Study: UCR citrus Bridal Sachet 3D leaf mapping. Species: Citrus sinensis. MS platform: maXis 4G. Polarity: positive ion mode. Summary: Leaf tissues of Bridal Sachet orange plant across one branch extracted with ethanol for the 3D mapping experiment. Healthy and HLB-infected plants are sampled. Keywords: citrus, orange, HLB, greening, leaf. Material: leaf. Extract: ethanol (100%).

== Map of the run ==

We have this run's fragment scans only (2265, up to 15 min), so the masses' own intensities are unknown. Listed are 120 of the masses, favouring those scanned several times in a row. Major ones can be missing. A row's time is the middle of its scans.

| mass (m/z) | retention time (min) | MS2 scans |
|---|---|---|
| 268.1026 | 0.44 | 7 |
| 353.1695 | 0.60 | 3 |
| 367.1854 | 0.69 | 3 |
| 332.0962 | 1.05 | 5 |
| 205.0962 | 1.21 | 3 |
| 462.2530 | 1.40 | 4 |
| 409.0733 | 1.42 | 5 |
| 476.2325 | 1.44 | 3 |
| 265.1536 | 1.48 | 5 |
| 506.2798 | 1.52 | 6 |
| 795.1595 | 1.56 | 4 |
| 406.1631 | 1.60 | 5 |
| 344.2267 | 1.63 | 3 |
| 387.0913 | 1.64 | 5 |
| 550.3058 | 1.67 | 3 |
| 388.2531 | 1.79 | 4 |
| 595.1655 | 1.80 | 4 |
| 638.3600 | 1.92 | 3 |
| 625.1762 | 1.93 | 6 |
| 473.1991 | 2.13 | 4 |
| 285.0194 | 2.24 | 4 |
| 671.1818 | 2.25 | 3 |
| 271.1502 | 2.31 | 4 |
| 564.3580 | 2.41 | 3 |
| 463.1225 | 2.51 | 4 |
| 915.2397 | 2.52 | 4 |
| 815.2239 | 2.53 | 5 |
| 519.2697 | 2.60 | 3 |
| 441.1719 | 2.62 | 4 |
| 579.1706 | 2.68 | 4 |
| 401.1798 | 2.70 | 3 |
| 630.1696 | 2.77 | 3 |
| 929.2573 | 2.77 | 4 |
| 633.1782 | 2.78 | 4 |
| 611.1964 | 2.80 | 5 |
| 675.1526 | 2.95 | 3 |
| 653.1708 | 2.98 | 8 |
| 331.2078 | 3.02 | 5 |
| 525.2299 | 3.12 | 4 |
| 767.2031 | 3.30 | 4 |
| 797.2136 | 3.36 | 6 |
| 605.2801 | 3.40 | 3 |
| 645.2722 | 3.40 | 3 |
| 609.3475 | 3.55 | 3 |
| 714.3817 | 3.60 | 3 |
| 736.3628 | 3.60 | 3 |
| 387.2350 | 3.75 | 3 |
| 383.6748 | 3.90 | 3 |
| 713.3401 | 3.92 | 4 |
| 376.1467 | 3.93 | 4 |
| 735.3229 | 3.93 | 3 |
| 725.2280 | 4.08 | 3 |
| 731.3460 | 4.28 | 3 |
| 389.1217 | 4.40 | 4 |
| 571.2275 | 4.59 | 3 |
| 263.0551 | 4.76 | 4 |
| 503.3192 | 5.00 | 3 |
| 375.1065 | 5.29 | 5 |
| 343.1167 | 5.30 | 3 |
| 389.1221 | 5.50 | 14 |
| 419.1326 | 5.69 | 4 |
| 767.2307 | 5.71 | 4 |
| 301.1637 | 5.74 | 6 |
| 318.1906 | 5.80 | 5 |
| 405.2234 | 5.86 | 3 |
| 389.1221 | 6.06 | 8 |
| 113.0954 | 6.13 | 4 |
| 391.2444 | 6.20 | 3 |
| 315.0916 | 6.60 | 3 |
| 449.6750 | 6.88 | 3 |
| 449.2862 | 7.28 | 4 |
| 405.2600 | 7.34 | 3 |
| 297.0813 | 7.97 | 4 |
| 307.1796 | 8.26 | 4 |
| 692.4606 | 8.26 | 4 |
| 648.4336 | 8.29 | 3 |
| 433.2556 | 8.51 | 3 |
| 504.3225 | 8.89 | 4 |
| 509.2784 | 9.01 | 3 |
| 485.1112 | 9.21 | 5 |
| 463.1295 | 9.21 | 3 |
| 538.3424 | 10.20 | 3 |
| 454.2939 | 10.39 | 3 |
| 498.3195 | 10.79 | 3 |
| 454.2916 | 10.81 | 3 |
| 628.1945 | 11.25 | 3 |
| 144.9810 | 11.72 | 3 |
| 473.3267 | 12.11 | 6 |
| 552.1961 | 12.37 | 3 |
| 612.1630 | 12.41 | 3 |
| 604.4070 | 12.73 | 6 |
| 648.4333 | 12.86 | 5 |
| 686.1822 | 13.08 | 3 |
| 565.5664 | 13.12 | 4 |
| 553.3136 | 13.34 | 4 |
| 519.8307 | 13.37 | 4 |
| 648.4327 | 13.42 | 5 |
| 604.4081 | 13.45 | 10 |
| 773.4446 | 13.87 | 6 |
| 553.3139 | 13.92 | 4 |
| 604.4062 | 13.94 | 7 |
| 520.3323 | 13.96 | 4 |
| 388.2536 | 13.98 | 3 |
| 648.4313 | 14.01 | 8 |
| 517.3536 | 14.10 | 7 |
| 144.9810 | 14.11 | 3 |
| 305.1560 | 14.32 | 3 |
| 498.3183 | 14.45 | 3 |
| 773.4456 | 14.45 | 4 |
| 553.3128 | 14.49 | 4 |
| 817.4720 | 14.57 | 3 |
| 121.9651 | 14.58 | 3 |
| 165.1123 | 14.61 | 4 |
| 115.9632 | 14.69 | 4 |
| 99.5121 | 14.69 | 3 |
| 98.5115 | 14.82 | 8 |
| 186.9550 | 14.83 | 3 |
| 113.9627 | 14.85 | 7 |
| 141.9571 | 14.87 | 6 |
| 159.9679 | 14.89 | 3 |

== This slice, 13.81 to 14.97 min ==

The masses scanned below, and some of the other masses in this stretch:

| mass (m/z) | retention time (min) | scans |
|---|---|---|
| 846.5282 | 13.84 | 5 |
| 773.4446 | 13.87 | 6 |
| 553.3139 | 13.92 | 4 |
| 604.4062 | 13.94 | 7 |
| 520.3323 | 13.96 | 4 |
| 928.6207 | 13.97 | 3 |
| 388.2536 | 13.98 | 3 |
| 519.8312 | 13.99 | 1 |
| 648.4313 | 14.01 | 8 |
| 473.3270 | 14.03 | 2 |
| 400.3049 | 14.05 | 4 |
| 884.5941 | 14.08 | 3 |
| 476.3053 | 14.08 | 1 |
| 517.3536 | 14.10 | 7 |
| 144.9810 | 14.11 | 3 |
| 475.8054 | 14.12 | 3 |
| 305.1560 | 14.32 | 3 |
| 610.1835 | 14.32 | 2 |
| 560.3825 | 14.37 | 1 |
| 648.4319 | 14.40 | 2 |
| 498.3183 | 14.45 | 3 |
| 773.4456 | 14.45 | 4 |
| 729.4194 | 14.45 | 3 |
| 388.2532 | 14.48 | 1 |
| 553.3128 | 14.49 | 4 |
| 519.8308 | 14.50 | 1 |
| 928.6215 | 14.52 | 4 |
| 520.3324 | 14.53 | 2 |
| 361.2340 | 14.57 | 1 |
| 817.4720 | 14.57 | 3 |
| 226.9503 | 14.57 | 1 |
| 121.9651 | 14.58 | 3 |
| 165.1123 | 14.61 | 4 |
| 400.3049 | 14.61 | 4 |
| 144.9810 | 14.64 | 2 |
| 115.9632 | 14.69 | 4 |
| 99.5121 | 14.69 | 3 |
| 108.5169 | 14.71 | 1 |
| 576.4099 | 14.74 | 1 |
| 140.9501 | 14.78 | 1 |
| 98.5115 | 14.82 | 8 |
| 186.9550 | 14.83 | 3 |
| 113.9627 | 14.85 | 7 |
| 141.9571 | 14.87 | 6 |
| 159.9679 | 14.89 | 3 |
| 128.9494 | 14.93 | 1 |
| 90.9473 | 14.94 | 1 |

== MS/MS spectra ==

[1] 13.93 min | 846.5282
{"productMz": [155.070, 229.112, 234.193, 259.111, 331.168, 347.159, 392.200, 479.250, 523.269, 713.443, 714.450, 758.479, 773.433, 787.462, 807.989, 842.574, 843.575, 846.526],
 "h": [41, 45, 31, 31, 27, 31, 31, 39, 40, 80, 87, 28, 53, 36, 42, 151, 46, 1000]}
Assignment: Ion formula probably C36H80NO20+. Another ion of the same compound would help confirm this.

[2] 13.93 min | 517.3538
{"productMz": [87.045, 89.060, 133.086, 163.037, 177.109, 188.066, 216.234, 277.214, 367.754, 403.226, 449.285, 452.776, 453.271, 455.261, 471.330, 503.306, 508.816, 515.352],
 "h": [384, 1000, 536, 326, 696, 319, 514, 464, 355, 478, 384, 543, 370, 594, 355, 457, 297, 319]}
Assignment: Fragments with one fitting formula: 133.086 C6H13O3+, 89.060 C4H9O2+. Commonly read as 133.086 (polyethylene glycol unit), 89.060 (polyethylene glycol unit), though other structures fit.

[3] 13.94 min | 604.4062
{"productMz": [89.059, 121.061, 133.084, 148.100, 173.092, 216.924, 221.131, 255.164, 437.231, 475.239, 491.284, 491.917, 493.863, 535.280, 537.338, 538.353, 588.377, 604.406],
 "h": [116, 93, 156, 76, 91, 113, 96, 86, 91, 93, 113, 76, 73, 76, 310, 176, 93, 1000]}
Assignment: Ion formula probably C28H62NO10S+. The call may need more than this one scan.

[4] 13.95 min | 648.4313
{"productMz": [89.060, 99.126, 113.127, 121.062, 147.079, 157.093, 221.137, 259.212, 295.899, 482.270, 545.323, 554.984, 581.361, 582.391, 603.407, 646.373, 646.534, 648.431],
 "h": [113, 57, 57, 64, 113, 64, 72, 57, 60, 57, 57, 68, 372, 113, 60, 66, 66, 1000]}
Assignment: Ion formula probably C33H62NO11+. The call may need more than this one scan.

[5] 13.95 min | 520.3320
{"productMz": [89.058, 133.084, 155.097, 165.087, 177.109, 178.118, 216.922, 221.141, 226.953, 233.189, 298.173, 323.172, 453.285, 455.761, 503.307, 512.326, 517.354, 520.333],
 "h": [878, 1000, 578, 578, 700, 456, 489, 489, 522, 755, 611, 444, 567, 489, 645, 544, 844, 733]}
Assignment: Ion formula probably C22H50NO12+. A better scan would help confirm this. Some main peaks are unassigned, so the spectrum may be mixed.

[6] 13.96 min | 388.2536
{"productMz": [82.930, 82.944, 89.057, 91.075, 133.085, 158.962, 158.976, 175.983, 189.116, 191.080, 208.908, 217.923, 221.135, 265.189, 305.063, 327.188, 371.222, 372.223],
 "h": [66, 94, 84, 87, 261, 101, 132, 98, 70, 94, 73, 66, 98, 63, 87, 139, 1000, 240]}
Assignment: Ion formula probably C16H38NO9+. A better scan would help confirm this.

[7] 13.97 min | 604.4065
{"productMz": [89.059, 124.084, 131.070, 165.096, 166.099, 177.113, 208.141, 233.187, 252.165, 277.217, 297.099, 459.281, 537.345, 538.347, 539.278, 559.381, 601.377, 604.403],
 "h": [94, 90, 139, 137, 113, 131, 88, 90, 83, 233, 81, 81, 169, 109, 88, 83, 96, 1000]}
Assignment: Fragments with one fitting formula: 131.070 C6H11O3+, 89.059 C4H9O2+. Commonly read as 89.059 (polyethylene glycol unit), though other structures fit.

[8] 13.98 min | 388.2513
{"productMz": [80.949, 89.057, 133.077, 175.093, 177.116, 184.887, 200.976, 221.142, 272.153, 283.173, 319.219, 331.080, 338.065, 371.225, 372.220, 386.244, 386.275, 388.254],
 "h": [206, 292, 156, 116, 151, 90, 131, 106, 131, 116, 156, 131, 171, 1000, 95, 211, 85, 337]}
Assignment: Ion formula probably C16H38NO9+. A better scan would help confirm this.

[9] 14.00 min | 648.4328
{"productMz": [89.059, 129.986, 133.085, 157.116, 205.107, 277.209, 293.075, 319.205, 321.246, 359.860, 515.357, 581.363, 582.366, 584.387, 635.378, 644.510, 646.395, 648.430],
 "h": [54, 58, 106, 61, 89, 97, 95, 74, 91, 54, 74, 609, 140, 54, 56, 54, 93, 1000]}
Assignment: Ion formula probably C33H62NO11+. The call may need more than this one scan.
Peak assignments: 89.059: C4H9O2+ | 133.085: C6H13O3+ | 205.107: C9H17O5+ | 293.075: C10H15NO9+• | 319.205: C23H27O+ | 321.246: C23H31N+• | 515.357: C28H51O8+ (loss of C5H11NO3) | 581.363: C32H53O9+ | 648.430: precursor

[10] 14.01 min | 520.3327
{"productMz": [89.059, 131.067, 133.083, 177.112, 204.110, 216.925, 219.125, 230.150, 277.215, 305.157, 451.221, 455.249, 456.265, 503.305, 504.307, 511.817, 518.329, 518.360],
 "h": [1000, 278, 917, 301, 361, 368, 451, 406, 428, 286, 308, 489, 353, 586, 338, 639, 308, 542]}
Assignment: Ion formula probably C22H50NO12+. Some main peaks are unassigned, so the spectrum may be mixed.

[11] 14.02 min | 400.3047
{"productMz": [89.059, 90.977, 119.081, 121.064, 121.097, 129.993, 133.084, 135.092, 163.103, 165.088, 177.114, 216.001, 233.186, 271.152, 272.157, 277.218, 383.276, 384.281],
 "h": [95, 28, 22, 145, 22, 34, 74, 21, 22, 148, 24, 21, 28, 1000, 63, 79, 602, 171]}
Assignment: The ion is C22H42NO5+. A better scan would help confirm this.
Peak assignments: 121.064: C8H9O+ | 271.152: C14H23O5+ (loss of C8H19N) | 383.276: C22H39O5+ (loss of NH3)

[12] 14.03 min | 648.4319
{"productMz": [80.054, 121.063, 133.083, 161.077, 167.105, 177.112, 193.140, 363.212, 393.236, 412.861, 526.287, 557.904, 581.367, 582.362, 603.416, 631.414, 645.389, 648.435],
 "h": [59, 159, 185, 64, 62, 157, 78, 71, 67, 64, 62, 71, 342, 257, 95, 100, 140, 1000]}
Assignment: Unknown.

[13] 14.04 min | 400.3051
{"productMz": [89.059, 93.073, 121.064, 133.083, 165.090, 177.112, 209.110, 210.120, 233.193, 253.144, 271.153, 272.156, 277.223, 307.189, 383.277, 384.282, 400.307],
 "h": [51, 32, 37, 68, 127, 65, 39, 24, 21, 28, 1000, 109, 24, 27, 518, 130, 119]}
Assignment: [M+NH4]+ of C22H38O5; best candidate, uncertain: Triton X-45(n=4), CC(C)(C)CC(C)(C)c1ccc(OCCOCCOCCOCCO)cc1. Likely class: Benzene and substituted derivatives.
Peak assignments: 165.090: C10H13O2+ | 271.153: C14H23O5+ (loss of C8H19N) | 383.277: C22H39O5+ (loss of NH3) | 400.307: precursor
Ranked candidates for C22H38O5 [M+NH4]+: Triton X-45(n=4), CC(C)(C)CC(C)(C)c1ccc(OCCOCCOCCOCCO)cc1: 0.66 | CCCCCC(C)(C)c1ccc(OCCOCCOCCOCCO)cc1: 0.03 | none of these: 0.31

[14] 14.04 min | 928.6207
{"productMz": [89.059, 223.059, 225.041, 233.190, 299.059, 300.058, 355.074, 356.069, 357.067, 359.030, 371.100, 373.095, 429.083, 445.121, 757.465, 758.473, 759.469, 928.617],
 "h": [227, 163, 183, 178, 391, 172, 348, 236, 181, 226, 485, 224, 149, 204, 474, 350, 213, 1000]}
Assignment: Fragments with one fitting formula: 89.059 C4H9O2+. Commonly read as 89.059 (polyethylene glycol unit), though other structures fit.

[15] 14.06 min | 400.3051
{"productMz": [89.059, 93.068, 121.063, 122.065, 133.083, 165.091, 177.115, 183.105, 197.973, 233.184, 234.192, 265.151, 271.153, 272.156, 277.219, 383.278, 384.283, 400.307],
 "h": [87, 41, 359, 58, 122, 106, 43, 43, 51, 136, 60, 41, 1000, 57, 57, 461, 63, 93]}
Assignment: [M+NH4]+ of C22H38O5; best candidate, uncertain: Triton X-45(n=4), CC(C)(C)CC(C)(C)c1ccc(OCCOCCOCCOCCO)cc1. Likely class: Benzene and substituted derivatives. A better scan would help confirm this.
Peak assignments: 165.091: C10H13O2+ | 271.153: C14H23O5+ (loss of C8H19N) | 383.278: C22H39O5+ (loss of NH3) | 400.307: precursor
Ranked candidates for C22H38O5 [M+NH4]+: Triton X-45(n=4), CC(C)(C)CC(C)(C)c1ccc(OCCOCCOCCOCCO)cc1: 0.52 | none of these: 0.48

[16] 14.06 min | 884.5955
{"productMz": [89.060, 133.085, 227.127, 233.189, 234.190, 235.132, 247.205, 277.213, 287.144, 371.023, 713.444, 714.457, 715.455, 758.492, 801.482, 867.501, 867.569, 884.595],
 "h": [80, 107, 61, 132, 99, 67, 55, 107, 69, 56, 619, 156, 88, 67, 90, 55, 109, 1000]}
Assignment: Neutral losses: NH3 to 867.569. Fragments with one fitting formula: 89.060 C4H9O2+.

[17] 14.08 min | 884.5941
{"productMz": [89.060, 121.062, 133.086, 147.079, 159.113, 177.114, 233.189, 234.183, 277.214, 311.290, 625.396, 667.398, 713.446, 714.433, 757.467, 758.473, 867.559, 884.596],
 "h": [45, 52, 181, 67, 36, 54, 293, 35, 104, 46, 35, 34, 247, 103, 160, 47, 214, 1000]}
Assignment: Fragments with one fitting formula: 133.086 C6H13O3+, 89.060 C4H9O2+. Commonly read as 133.086 (polyethylene glycol unit), 89.060 (polyethylene glycol unit), though other structures fit.

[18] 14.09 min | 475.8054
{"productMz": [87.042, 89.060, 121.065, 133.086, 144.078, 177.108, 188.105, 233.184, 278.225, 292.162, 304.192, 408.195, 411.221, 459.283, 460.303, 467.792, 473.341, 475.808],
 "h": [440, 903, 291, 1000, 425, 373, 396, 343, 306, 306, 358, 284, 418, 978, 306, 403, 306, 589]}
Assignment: Fragments with one fitting formula: 133.086 C6H13O3+, 121.065 C8H9O+. Commonly read as 133.086 (polyethylene glycol unit), though other structures fit.

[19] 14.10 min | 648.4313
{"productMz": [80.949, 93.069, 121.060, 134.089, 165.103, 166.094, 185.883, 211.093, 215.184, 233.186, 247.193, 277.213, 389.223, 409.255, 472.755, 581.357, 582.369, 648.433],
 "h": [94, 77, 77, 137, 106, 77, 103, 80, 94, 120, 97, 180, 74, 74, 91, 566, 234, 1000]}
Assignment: Fragments with one fitting formula: 93.069 C7H9+.

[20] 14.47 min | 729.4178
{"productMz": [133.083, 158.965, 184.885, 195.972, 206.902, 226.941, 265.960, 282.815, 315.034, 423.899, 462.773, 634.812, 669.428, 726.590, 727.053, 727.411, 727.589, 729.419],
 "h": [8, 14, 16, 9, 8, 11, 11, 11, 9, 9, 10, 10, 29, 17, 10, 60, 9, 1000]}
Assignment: Ion formula probably C39H62NaO11+. A better scan would help confirm this.

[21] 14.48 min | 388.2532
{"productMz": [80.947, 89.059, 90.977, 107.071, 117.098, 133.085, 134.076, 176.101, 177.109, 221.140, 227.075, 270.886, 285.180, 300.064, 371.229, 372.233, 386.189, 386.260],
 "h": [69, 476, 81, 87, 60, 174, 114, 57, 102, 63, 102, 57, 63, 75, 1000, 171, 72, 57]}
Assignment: Ion formula probably C16H38NO9+. A better scan would help confirm this.

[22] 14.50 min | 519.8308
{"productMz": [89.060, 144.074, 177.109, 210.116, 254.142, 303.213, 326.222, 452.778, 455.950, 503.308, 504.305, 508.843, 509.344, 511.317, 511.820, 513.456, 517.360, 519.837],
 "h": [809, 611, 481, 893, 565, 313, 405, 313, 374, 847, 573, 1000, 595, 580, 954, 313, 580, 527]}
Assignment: Fragments with one fitting formula: 89.060 C4H9O2+. Commonly read as 89.060 (polyethylene glycol unit), though other structures fit.

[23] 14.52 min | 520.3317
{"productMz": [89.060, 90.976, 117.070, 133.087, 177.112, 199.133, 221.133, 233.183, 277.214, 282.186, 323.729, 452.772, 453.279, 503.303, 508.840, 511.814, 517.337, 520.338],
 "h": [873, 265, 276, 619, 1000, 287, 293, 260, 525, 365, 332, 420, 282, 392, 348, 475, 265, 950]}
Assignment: Neutral losses: NH3 to 503.303. Fragments with one fitting formula: 117.070 C9H9+, 89.060 C4H9O2+. Commonly read as 89.060 (polyethylene glycol unit), though other structures fit.

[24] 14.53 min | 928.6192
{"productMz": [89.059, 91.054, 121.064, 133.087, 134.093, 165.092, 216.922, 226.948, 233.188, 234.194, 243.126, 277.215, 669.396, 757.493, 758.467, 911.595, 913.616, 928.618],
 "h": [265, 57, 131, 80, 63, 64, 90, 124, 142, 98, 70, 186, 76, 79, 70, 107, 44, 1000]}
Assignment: Neutral losses: NH3 to 911.595. Fragments with one fitting formula: 91.054 C7H7+, 89.059 C4H9O2+. Commonly read as 91.054 (benzyl or tropylium), 89.059 (polyethylene glycol unit), though other structures fit.

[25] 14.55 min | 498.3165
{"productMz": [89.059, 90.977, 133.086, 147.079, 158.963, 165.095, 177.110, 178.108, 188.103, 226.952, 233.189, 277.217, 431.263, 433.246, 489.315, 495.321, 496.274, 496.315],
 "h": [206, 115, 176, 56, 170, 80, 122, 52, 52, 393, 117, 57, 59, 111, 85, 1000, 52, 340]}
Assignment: Fragments with one fitting formula: 133.086 C6H13O3+, 89.059 C4H9O2+. Commonly read as 133.086 (polyethylene glycol unit), 89.059 (polyethylene glycol unit), though other structures fit.

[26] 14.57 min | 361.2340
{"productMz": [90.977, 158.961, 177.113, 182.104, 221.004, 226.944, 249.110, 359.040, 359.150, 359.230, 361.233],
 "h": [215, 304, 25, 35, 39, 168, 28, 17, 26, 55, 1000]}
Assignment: Ion formula probably C20H34NaO4+. A better scan would help confirm this.

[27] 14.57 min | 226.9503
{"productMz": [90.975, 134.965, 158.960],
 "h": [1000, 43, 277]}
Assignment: Reads as salt cluster ion. A better scan would help confirm this.

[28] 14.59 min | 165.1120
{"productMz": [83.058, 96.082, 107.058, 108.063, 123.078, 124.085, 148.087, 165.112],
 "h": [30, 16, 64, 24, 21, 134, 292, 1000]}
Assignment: The ion is C8H13N4+. A better scan would help confirm this.
Peak assignments: 148.087: C8H10N3+ (loss of NH3) | 165.112: precursor

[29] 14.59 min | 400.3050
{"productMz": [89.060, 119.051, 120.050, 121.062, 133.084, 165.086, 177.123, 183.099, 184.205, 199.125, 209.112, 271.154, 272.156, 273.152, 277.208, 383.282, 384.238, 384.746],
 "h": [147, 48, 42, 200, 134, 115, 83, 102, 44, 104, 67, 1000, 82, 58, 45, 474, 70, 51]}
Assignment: The ion is C22H42NO5+. A better scan would help confirm this.
Peak assignments: 184.205: C12H26N+ | 271.154: C14H23O5+ (loss of C8H19N)

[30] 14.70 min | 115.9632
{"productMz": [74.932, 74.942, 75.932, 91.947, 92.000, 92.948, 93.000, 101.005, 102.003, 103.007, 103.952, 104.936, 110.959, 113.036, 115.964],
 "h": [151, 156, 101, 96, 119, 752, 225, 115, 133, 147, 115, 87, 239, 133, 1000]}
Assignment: Reads as inorganic or metal-containing ion. A better scan would help confirm this.

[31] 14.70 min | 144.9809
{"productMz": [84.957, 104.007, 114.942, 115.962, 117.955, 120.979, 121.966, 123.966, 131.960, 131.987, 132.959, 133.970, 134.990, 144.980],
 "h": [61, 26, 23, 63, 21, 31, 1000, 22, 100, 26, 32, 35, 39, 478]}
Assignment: Reads as inorganic or metal-containing ion.

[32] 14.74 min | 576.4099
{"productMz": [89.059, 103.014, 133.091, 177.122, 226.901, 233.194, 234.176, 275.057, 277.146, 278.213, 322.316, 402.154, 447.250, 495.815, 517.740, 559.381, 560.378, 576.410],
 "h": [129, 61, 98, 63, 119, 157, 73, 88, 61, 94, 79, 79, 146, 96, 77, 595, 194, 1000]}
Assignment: Ion formula probably C30H58NO9+. A better scan would help confirm this.

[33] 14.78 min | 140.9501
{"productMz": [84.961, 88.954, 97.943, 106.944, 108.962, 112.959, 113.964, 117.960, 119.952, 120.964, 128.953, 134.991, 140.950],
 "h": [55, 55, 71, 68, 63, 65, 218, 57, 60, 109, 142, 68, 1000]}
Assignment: Reads as inorganic or metal-containing ion.

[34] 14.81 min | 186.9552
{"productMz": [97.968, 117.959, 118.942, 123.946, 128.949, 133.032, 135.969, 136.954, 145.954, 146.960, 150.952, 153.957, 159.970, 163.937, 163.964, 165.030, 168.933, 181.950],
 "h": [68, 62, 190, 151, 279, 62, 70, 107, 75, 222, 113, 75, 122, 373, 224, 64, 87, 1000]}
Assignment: Reads as inorganic or metal-containing ion.

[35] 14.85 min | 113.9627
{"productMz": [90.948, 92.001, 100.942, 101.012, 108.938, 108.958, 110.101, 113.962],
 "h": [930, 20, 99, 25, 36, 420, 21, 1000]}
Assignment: Reads as inorganic or metal-containing ion.

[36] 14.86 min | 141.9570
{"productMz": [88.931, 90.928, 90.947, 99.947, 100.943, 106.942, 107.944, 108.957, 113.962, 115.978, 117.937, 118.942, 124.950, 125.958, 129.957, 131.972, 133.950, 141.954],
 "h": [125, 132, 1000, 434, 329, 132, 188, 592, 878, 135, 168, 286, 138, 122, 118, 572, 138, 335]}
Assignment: Reads as inorganic or metal-containing ion.

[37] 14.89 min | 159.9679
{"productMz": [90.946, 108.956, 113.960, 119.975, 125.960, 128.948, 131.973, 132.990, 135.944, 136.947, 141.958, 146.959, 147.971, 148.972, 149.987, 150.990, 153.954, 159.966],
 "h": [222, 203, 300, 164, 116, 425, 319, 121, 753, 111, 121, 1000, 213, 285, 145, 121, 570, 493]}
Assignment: Reads as inorganic or metal-containing ion.

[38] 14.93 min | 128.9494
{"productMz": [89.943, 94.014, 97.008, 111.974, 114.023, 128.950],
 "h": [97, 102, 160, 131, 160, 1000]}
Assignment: Ion formula probably C2H3Cl2O2+. A better scan would help confirm this.

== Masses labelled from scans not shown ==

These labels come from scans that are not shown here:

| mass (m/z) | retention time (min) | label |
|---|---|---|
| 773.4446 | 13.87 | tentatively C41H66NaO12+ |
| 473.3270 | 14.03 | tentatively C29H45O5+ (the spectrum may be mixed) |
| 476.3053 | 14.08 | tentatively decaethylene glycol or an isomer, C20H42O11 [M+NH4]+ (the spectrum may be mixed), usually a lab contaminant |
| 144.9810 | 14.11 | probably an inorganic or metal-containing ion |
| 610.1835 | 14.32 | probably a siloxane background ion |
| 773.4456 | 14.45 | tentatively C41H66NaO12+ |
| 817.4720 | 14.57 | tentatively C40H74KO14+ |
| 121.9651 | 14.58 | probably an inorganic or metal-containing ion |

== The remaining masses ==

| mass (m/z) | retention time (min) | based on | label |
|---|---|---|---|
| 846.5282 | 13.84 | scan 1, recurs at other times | tentatively C36H80NO20+ (perhaps background, or a peak's tail) |
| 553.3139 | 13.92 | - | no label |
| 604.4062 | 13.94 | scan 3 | tentatively C28H62NO10S+ |
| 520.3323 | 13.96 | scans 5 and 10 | tentatively C22H50NO12+ (the spectrum may be mixed) |
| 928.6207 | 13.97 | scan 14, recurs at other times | no label (perhaps background, or a peak's tail) |
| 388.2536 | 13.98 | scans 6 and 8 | tentatively C16H38NO9+ |
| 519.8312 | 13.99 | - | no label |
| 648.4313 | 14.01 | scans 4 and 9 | tentatively C33H62NO11+ |
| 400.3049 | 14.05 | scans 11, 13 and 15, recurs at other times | tentatively Triton X-45(n=4), C22H38O5 [M+NH4]+, usually a lab contaminant (perhaps background, or a peak's tail) |
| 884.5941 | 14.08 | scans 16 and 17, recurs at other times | no label (perhaps background, or a peak's tail) |
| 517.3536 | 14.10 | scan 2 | no label |
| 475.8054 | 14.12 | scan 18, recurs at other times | no label (perhaps background, or a peak's tail) |
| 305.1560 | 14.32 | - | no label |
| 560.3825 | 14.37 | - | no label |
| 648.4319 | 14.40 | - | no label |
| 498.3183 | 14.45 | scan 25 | no label |
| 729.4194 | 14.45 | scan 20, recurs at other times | tentatively C39H62NaO11+ (perhaps background, or a peak's tail) |
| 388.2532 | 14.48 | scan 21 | tentatively C16H38NO9+ |
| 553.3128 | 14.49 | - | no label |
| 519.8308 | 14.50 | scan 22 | no label |
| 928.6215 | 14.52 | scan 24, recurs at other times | no label (perhaps background, or a peak's tail) |
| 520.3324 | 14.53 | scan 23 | no label |
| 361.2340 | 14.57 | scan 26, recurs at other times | tentatively C20H34NaO4+ (perhaps background, or a peak's tail) |
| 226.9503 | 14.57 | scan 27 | probably a salt cluster ion |
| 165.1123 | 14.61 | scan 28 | probably C8H13N4+ |
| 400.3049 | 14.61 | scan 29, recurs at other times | probably C22H42NO5+ (perhaps background, or a peak's tail) |
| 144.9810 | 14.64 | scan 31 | probably an inorganic or metal-containing ion |
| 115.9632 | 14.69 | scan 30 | probably an inorganic or metal-containing ion |
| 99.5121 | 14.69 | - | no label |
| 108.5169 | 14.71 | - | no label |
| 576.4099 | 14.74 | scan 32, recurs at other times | tentatively C30H58NO9+ (perhaps background, or a peak's tail) |
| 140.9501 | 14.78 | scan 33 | probably an inorganic or metal-containing ion |
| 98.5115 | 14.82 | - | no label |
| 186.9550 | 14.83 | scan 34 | probably an inorganic or metal-containing ion |
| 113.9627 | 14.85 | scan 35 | probably an inorganic or metal-containing ion |
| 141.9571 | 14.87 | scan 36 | probably an inorganic or metal-containing ion |
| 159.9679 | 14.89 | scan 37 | probably an inorganic or metal-containing ion |
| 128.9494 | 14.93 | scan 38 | tentatively C2H3Cl2O2+ |
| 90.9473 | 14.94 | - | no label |